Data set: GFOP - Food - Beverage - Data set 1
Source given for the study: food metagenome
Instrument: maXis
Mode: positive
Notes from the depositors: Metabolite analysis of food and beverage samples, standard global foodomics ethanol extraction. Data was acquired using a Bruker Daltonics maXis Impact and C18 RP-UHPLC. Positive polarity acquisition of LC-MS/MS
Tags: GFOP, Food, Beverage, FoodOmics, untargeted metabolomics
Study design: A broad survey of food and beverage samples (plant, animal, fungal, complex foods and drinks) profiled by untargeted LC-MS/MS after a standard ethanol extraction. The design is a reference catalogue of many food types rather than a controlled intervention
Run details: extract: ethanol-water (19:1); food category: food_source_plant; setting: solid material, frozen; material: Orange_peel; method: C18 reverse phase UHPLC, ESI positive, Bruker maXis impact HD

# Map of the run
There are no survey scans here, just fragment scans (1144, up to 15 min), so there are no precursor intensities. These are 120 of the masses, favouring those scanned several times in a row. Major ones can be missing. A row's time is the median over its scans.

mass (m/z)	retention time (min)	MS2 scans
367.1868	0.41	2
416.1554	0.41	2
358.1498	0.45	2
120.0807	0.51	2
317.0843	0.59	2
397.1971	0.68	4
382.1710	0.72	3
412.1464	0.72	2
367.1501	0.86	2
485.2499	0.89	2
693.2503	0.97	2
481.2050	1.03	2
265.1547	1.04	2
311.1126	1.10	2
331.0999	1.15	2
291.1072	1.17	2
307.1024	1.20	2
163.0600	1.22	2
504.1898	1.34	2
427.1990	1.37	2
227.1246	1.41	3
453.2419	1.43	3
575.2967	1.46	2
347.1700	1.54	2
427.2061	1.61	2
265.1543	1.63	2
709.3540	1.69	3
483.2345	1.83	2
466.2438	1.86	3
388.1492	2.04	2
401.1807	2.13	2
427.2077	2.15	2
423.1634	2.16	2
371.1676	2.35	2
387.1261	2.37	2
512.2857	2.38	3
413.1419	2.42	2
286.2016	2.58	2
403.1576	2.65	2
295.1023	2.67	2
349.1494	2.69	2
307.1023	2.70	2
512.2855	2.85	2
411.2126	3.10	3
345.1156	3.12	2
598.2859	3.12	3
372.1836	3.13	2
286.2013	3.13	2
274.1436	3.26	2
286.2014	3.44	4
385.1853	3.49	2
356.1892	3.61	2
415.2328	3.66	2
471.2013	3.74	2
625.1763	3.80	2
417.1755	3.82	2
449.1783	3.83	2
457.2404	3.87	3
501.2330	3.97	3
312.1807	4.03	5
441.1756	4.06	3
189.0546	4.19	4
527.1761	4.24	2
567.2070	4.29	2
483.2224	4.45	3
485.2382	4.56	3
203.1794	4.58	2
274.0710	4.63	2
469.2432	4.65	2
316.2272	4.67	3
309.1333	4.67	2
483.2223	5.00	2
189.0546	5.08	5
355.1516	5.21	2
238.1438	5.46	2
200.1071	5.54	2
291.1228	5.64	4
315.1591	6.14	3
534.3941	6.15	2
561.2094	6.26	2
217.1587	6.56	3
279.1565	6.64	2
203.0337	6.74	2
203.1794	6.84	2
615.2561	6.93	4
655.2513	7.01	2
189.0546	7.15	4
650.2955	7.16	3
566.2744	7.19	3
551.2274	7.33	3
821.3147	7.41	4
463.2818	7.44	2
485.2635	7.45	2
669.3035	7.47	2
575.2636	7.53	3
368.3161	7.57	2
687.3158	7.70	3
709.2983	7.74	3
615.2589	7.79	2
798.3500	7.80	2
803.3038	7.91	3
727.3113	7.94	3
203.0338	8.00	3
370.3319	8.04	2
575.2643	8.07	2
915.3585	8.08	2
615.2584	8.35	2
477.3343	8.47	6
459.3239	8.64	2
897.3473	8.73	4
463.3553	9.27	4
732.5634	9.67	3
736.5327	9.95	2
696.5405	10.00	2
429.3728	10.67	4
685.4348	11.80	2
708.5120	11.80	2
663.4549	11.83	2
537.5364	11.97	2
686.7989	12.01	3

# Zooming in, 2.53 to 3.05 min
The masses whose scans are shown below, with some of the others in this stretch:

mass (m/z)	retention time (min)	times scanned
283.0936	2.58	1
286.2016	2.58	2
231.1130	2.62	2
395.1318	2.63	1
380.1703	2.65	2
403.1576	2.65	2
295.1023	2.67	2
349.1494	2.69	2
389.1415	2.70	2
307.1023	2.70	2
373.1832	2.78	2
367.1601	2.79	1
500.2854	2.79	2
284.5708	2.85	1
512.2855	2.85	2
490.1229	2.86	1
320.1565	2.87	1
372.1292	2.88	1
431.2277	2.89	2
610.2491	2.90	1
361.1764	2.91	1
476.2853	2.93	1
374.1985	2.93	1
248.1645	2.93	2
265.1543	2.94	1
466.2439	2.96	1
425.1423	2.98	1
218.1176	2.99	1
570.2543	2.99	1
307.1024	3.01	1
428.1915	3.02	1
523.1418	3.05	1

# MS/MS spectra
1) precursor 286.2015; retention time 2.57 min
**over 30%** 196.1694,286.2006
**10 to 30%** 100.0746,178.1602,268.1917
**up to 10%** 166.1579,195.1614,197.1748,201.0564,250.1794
Composition C15H28NO4+; not identified further. (p = 0.98).
Assigned peaks: 286.2006: C15H28NO4+ (precursor) | 250.1794: C15H24NO2+ | 196.1694: C12H22NO+

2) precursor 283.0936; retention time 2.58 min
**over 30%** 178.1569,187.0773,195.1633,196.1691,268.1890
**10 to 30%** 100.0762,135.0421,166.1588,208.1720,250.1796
Formula: undetermined. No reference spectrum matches.

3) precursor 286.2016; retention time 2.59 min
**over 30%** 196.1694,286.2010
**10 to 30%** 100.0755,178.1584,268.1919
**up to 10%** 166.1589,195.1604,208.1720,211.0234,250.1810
Composition C15H28NO4+; not identified further. (p = 0.98).
Assigned peaks: 286.2010: C15H28NO4+ (precursor) | 250.1810: C15H24NO2+ | 196.1694: C12H22NO+ | 178.1584: C12H20N+ | 166.1589: C11H20N+ | 100.0755: C5H10NO+

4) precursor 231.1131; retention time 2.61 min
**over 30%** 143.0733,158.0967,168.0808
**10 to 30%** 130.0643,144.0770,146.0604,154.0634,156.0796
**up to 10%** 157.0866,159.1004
Neutral formula C13H14N2O2 ([M+H]+); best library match Tetrahydroharman-3-carboxylic acid, SMILES CC1NC(C(=O)O)Cc2c1[nH]c1ccccc21.
Assigned peaks: 168.0808: C12H10N+ | 158.0967: C11H12N+ | 146.0604: C9H8NO+ | 143.0733: C10H9N+• | 130.0643: C9H8N+ indolylmethyl (quinolinium)

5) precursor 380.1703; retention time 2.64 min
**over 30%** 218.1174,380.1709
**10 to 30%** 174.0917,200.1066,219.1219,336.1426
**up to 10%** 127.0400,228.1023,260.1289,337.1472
C19H26NO7+; most likely C19H25NO7 as [M+H]+. No structure assigned. (p = 0.97).
Assigned peaks: 380.1709: C19H26NO7+ (precursor) | 260.1289: C15H18NO3+ | 228.1023: C14H14NO2+ | 218.1174: C13H16NO2+ | 200.1066: C13H14NO+ | 174.0917: C11H12NO+

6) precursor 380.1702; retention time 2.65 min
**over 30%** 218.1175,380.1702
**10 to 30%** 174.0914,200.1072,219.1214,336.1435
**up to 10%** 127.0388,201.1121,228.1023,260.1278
C19H26NO7+; most likely C19H25NO7 as [M+H]+. No structure assigned. (p = 0.97).
Assigned peaks: 380.1702: C19H26NO7+ (precursor) | 336.1435: C17H22NO6+ | 260.1278: C15H18NO3+ | 228.1023: C14H14NO2+ | 218.1175: C13H16NO2+ | 200.1072: C13H14NO+ | 174.0914: C11H12NO+ | 127.0388: C6H7O3+

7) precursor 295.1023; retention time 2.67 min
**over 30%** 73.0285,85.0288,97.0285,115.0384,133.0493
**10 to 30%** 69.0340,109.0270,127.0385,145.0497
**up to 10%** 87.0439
Composition C11H19O9+; not identified further. (p = 1.00).
Assigned peaks: 145.0497: C6H9O4+ | 133.0493: C5H9O4+ | 127.0385: C6H7O3+ | 115.0384: C5H7O3+ | 97.0285: C5H5O2+ | 87.0439: C4H7O2+ | 85.0288: C4H5O2+ | 73.0285: C3H5O2+ | 69.0340: C4H5O+

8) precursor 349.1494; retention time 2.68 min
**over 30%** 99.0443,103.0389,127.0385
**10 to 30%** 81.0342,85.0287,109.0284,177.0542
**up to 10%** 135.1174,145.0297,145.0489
Composition C15H25O9+; not identified further. (p = 1.00).
Assigned peaks: 177.0542: C10H9O3+ | 145.0489: C6H9O4+ | 135.1174: C10H15+ | 127.0385: C6H7O3+ | 109.0284: C6H5O2+ | 103.0389: C4H7O3+ | 99.0443: C5H7O2+ | 85.0287: C4H5O2+ | 81.0342: C5H5O+

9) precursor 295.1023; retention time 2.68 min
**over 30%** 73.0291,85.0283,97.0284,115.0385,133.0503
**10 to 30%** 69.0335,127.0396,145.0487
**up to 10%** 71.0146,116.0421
Composition C11H19O9+; not identified further. (p = 1.00).
Assigned peaks: 145.0487: C6H9O4+ | 133.0503: C5H9O4+ | 127.0396: C6H7O3+ | 115.0385: C5H7O3+ | 97.0284: C5H5O2+ | 85.0283: C4H5O2+ | 73.0291: C3H5O2+ | 69.0335: C4H5O+

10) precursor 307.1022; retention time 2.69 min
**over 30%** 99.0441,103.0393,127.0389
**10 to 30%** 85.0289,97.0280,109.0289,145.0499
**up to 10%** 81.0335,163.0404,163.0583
Composition C12H19O9+; not identified further. (p = 1.00).
Assigned peaks: 145.0499: C6H9O4+ | 127.0389: C6H7O3+ | 109.0289: C6H5O2+ | 103.0393: C4H7O3+ | 99.0441: C5H7O2+ | 97.0280: C5H5O2+ | 85.0289: C4H5O2+ | 81.0335: C5H5O+

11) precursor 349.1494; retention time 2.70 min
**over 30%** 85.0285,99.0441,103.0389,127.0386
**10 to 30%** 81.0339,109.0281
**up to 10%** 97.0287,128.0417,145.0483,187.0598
Composition C15H25O9+; not identified further. (p = 1.00).
Assigned peaks: 187.0598: C8H11O5+ | 127.0386: C6H7O3+ | 109.0281: C6H5O2+ | 103.0389: C4H7O3+ | 99.0441: C5H7O2+ | 97.0287: C5H5O2+ | 85.0285: C4H5O2+ | 81.0339: C5H5O+

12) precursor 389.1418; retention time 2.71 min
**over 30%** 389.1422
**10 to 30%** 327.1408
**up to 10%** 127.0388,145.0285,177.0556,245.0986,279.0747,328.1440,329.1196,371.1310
C15H26NaO10+; most likely C15H26O10 as [M+Na]+. No structure assigned. This ion alone may not settle the call. (p = 0.91).
Assigned peaks: 389.1422: C15H26NaO10+ (precursor) | 371.1310: C15H24NaO9+ | 329.1196: C13H22NaO8+ | 327.1408: C14H24NaO7+ | 245.0986: C9H18NaO6+ | 145.0285: C9H5O2+ | 127.0388: C6H7O3+

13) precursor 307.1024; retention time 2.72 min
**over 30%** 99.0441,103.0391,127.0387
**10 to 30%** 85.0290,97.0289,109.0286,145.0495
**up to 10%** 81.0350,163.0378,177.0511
Composition C12H19O9+; not identified further. (p = 1.00).
Assigned peaks: 145.0495: C6H9O4+ | 127.0387: C6H7O3+ | 109.0286: C6H5O2+ | 103.0391: C4H7O3+ | 99.0441: C5H7O2+ | 97.0289: C5H5O2+ | 85.0290: C4H5O2+

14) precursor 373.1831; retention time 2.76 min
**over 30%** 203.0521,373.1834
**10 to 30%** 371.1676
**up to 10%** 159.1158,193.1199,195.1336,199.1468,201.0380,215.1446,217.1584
C16H30NaO8+; most likely C16H30O8 as [M+Na]+. No structure assigned. (p = 0.93).
Assigned peaks: 373.1834: C16H30NaO8+ (precursor) | 217.1584: C15H21O+ | 203.0521: C6H12NaO6+ | 193.1199: C10H18NaO2+ | 159.1158: C12H15+

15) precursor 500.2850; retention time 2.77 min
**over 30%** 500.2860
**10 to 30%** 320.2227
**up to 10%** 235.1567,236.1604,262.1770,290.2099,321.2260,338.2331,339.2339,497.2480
Best ion formula, uncertain: C25H42NO9+. (p = 0.59).
Assigned peaks: 500.2860: C25H42NO9+ (precursor) | 338.2331: C19H32NO4+ | 320.2227: C19H30NO3+ | 235.1567: C14H21NO2+•

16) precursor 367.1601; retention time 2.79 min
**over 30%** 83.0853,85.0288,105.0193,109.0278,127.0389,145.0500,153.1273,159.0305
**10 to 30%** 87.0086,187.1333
C15H27O10+; most likely C15H26O10 as [M+H]+. No structure assigned. (p = 0.95).
Assigned peaks: 187.1333: C10H19O3+ | 153.1273: C10H17O+ | 145.0500: C6H9O4+ | 127.0389: C6H7O3+ | 109.0278: C6H5O2+ | 87.0086: C3H3O3+ | 85.0288: C4H5O2+ | 83.0853: C6H11+

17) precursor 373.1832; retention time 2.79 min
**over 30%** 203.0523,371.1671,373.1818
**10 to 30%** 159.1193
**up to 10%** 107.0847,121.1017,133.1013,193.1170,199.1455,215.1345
Composition C16H30NaO8+; not identified further. A better scan would help confirm this.

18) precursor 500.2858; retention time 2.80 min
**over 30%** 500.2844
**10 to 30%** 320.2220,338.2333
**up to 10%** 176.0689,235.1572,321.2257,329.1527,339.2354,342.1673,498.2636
Best ion formula, uncertain: C25H42NO9+. (p = 0.59).
Assigned peaks: 500.2844: C25H42NO9+ (precursor) | 342.1673: C17H26O7+• | 338.2333: C19H32NO4+ | 320.2220: C19H30NO3+ | 235.1572: C14H21NO2+•

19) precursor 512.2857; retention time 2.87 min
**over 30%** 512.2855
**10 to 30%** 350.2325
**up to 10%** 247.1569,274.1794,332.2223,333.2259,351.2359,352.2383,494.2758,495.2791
C26H42NO9+; most likely C26H41NO9 as [M+H]+. No structure assigned. (p = 0.80).
Assigned peaks: 512.2855: C26H42NO9+ (precursor) | 494.2758: C26H40NO8+ | 350.2325: C20H32NO4+ | 332.2223: C20H30NO3+

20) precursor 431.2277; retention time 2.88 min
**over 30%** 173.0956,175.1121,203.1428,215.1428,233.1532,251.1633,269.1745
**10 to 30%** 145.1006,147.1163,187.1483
C21H35O9+; most likely C21H34O9 as [M+H]+. No structure assigned. (p = 0.99).
Assigned peaks: 269.1745: C15H25O4+ | 251.1633: C15H23O3+ | 233.1532: C15H21O2+ | 215.1428: C15H19O+ | 203.1428: C14H19O+ | 187.1483: C14H19+ | 175.1121: C12H15O+ | 173.0956: C12H13O+ | 147.1163: C11H15+ | 145.1006: C11H13+

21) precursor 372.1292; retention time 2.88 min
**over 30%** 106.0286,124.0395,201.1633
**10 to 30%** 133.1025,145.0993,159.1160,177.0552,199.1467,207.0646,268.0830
Best ion formula, uncertain: C16H22NO9+. (p = 0.57).
Assigned peaks: 207.0646: C11H11O4+ | 177.0552: C10H9O3+ | 159.1160: C12H15+ | 124.0395: C6H6NO2+ | 106.0286: C6H4NO+

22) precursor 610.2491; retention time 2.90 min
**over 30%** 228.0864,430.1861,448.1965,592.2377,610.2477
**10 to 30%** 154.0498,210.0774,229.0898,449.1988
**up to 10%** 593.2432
C29H40NO13+; most likely C29H39NO13 as [M+H]+. No structure assigned. (p = 0.71).
Assigned peaks: 610.2477: C29H40NO13+ (precursor) | 592.2377: C29H38NO12+ | 448.1965: C23H30NO8+ | 430.1861: C23H28NO7+ | 228.0864: C10H14NO5+ | 154.0498: C7H8NO3+

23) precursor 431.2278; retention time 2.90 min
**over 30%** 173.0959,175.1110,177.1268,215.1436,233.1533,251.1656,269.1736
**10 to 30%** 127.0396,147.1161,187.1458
C21H35O9+; most likely C21H34O9 as [M+H]+. No structure assigned. (p = 0.97).
Assigned peaks: 269.1736: C15H25O4+ | 233.1533: C15H21O2+ | 215.1436: C15H19O+ | 177.1268: C12H17O+ | 175.1110: C12H15O+ | 173.0959: C12H13O+ | 147.1161: C11H15+ | 127.0396: C6H7O3+

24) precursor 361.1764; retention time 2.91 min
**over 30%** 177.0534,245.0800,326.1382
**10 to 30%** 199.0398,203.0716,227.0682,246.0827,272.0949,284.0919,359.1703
Best ion formula, uncertain: C19H25N2O5+. (p = 0.76).
Assigned peaks: 326.1382: C19H20NO4+ | 284.0919: C16H14NO4+ | 245.0800: C14H13O4+ | 199.0398: C12H7O3+

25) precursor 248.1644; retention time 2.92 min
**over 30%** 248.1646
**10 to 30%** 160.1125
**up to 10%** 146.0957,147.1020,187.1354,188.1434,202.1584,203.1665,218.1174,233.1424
C15H22NO2+; most likely C15H21NO2 as [M+H]+. No structure assigned. (p = 0.90).
Assigned peaks: 248.1646: C15H22NO2+ (precursor) | 218.1174: C13H16NO2+ | 203.1665: C14H21N+• | 202.1584: C14H20N+ | 188.1434: C13H18N+ | 187.1354: C13H17N+• | 160.1125: C11H14N+ | 146.0957: C10H12N+

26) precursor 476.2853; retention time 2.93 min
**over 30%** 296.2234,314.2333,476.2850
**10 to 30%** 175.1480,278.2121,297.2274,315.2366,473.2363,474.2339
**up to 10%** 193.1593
Best ion formula, uncertain: C23H42NO9+.

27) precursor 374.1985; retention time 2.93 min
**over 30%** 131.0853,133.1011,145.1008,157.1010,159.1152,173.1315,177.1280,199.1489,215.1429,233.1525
Low-mass fragments fit 157.1010 C12H13+, 145.1008 C11H13+, 133.1011 C10H13+, 131.0853 C10H11+. Formula: undetermined. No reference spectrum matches.

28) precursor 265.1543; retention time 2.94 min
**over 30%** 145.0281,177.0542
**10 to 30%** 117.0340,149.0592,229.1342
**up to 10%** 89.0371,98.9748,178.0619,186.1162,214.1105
Feruloylputrescine, COc1cc(C=CC(=O)NCCCCN)ccc1O or a close isomer (C14H20N2O3, [M+H]+). (p = 0.96).
Assigned peaks: 229.1342: C14H17N2O+ | 177.0542: C10H9O3+ | 149.0592: C9H9O2+ | 145.0281: C9H5O2+ | 117.0340: C8H5O+
Candidates for C14H20N2O3 [M+H]+, with the chance of each: 0.47 Feruloylputrescine, COc1cc(C=CC(=O)NCCCCN)ccc1O | 0.53 other

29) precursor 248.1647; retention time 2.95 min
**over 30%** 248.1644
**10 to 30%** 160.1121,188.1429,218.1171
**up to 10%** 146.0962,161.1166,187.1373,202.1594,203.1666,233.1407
C15H22NO2+; most likely C15H21NO2 as [M+H]+. No structure assigned. (p = 0.89).
Assigned peaks: 248.1644: C15H22NO2+ (precursor) | 233.1407: C14H19NO2+• | 218.1171: C13H16NO2+ | 203.1666: C14H21N+• | 202.1594: C14H20N+ | 188.1429: C13H18N+ | 160.1121: C11H14N+ | 146.0962: C10H12N+

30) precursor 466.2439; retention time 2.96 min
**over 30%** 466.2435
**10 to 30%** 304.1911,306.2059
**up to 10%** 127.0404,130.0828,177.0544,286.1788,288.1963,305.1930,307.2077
Best ion formula, uncertain: C24H36NO8+. (p = 0.62).
Assigned peaks: 466.2435: C24H36NO8+ (precursor) | 306.2059: C18H28NO3+ | 304.1911: C18H26NO3+ | 288.1963: C18H26NO2+ | 177.0544: C10H9O3+
Candidates for C24H35NO8 [M+H]+, with the chance of each: 0.12 CC(C)C(=O)NC1CC(c2ccc(OC3OC(CO)C(O)C(O)C3O)cc2)OC2CCCC12 | 0.88 other

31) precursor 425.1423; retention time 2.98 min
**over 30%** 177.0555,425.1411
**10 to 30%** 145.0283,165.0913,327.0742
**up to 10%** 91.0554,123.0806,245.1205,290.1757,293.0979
Low-mass fragments fit 165.0913 C10H13O2+, 123.0806 C8H11O+. Formula: undetermined. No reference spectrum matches.

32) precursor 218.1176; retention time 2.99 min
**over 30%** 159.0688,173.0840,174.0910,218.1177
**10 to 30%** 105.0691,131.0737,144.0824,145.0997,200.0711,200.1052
C13H16NO2+; most likely C13H15NO2 as [M+H]+. No structure assigned. (p = 0.93).
Assigned peaks: 218.1177: C13H16NO2+ (precursor) | 174.0910: C11H12NO+ | 173.0840: C11H11NO+• | 159.0688: C10H9NO+• | 131.0737: C9H9N+• | 105.0691: C8H9+
Candidates for C13H15NO2 [M+H]+, with the chance of each: 0.16 CC(O)Cc1cc(=O)c2ccccc2n1C (in silico) | 0.84 other

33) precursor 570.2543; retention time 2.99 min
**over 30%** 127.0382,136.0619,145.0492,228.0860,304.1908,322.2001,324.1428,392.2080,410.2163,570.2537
Best ion formula, uncertain: C27H40NO12+. (p = 0.77).
Assigned peaks: 570.2537: C27H40NO12+ (precursor) | 410.2163: C21H32NO7+ | 304.1908: C18H26NO3+ | 228.0860: C10H14NO5+ | 145.0492: C6H9O4+ | 127.0382: C6H7O3+

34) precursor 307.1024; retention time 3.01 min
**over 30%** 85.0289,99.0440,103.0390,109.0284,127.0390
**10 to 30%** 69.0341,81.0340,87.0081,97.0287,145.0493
Composition C12H19O9+; not identified further. (p = 1.00).
Assigned peaks: 145.0493: C6H9O4+ | 127.0390: C6H7O3+ | 109.0284: C6H5O2+ | 103.0390: C4H7O3+ | 99.0440: C5H7O2+ | 97.0287: C5H5O2+ | 87.0081: C3H3O3+ | 85.0289: C4H5O2+ | 81.0340: C5H5O+ | 69.0341: C4H5O+

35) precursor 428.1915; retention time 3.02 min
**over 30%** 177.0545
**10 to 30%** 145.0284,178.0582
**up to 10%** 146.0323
Composition C20H30NO9+; not identified further. (p = 0.94).
Assigned peaks: 177.0545: C10H9O3+ | 145.0284: C9H5O2+

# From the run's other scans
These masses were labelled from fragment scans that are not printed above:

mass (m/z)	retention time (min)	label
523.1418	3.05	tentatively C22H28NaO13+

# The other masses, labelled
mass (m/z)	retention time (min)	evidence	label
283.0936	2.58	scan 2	no label
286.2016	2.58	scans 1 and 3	C15H28NO4+
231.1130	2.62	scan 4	putatively Tetrahydroharman-3-carboxylic acid, C13H14N2O2 [M+H]+
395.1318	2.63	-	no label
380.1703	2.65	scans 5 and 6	probably C19H25NO7 [M+H]+
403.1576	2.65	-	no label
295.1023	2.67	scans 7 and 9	C11H19O9+
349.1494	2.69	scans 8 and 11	C15H25O9+
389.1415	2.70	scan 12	probably C15H26O10 [M+Na]+
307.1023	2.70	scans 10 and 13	C12H19O9+
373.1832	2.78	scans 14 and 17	probably C16H30O8 [M+Na]+
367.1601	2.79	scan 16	probably C15H26O10 [M+H]+
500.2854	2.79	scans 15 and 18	tentatively C25H42NO9+
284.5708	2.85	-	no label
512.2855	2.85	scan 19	probably C26H41NO9 [M+H]+
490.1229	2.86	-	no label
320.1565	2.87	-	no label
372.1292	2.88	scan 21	tentatively C16H22NO9+
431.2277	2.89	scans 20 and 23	probably C21H34O9 [M+H]+
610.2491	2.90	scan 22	probably C29H39NO13 [M+H]+
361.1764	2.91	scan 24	tentatively C19H25N2O5+
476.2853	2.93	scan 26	tentatively C23H42NO9+
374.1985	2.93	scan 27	no label
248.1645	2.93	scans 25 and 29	probably C15H21NO2 [M+H]+
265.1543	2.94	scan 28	Feruloylputrescine or an isomer, C14H20N2O3 [M+H]+
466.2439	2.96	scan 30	tentatively C24H36NO8+
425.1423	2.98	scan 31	no label
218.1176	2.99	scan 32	probably C13H15NO2 [M+H]+
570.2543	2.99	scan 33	tentatively C27H40NO12+
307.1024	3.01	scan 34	C12H19O9+
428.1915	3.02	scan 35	C20H30NO9+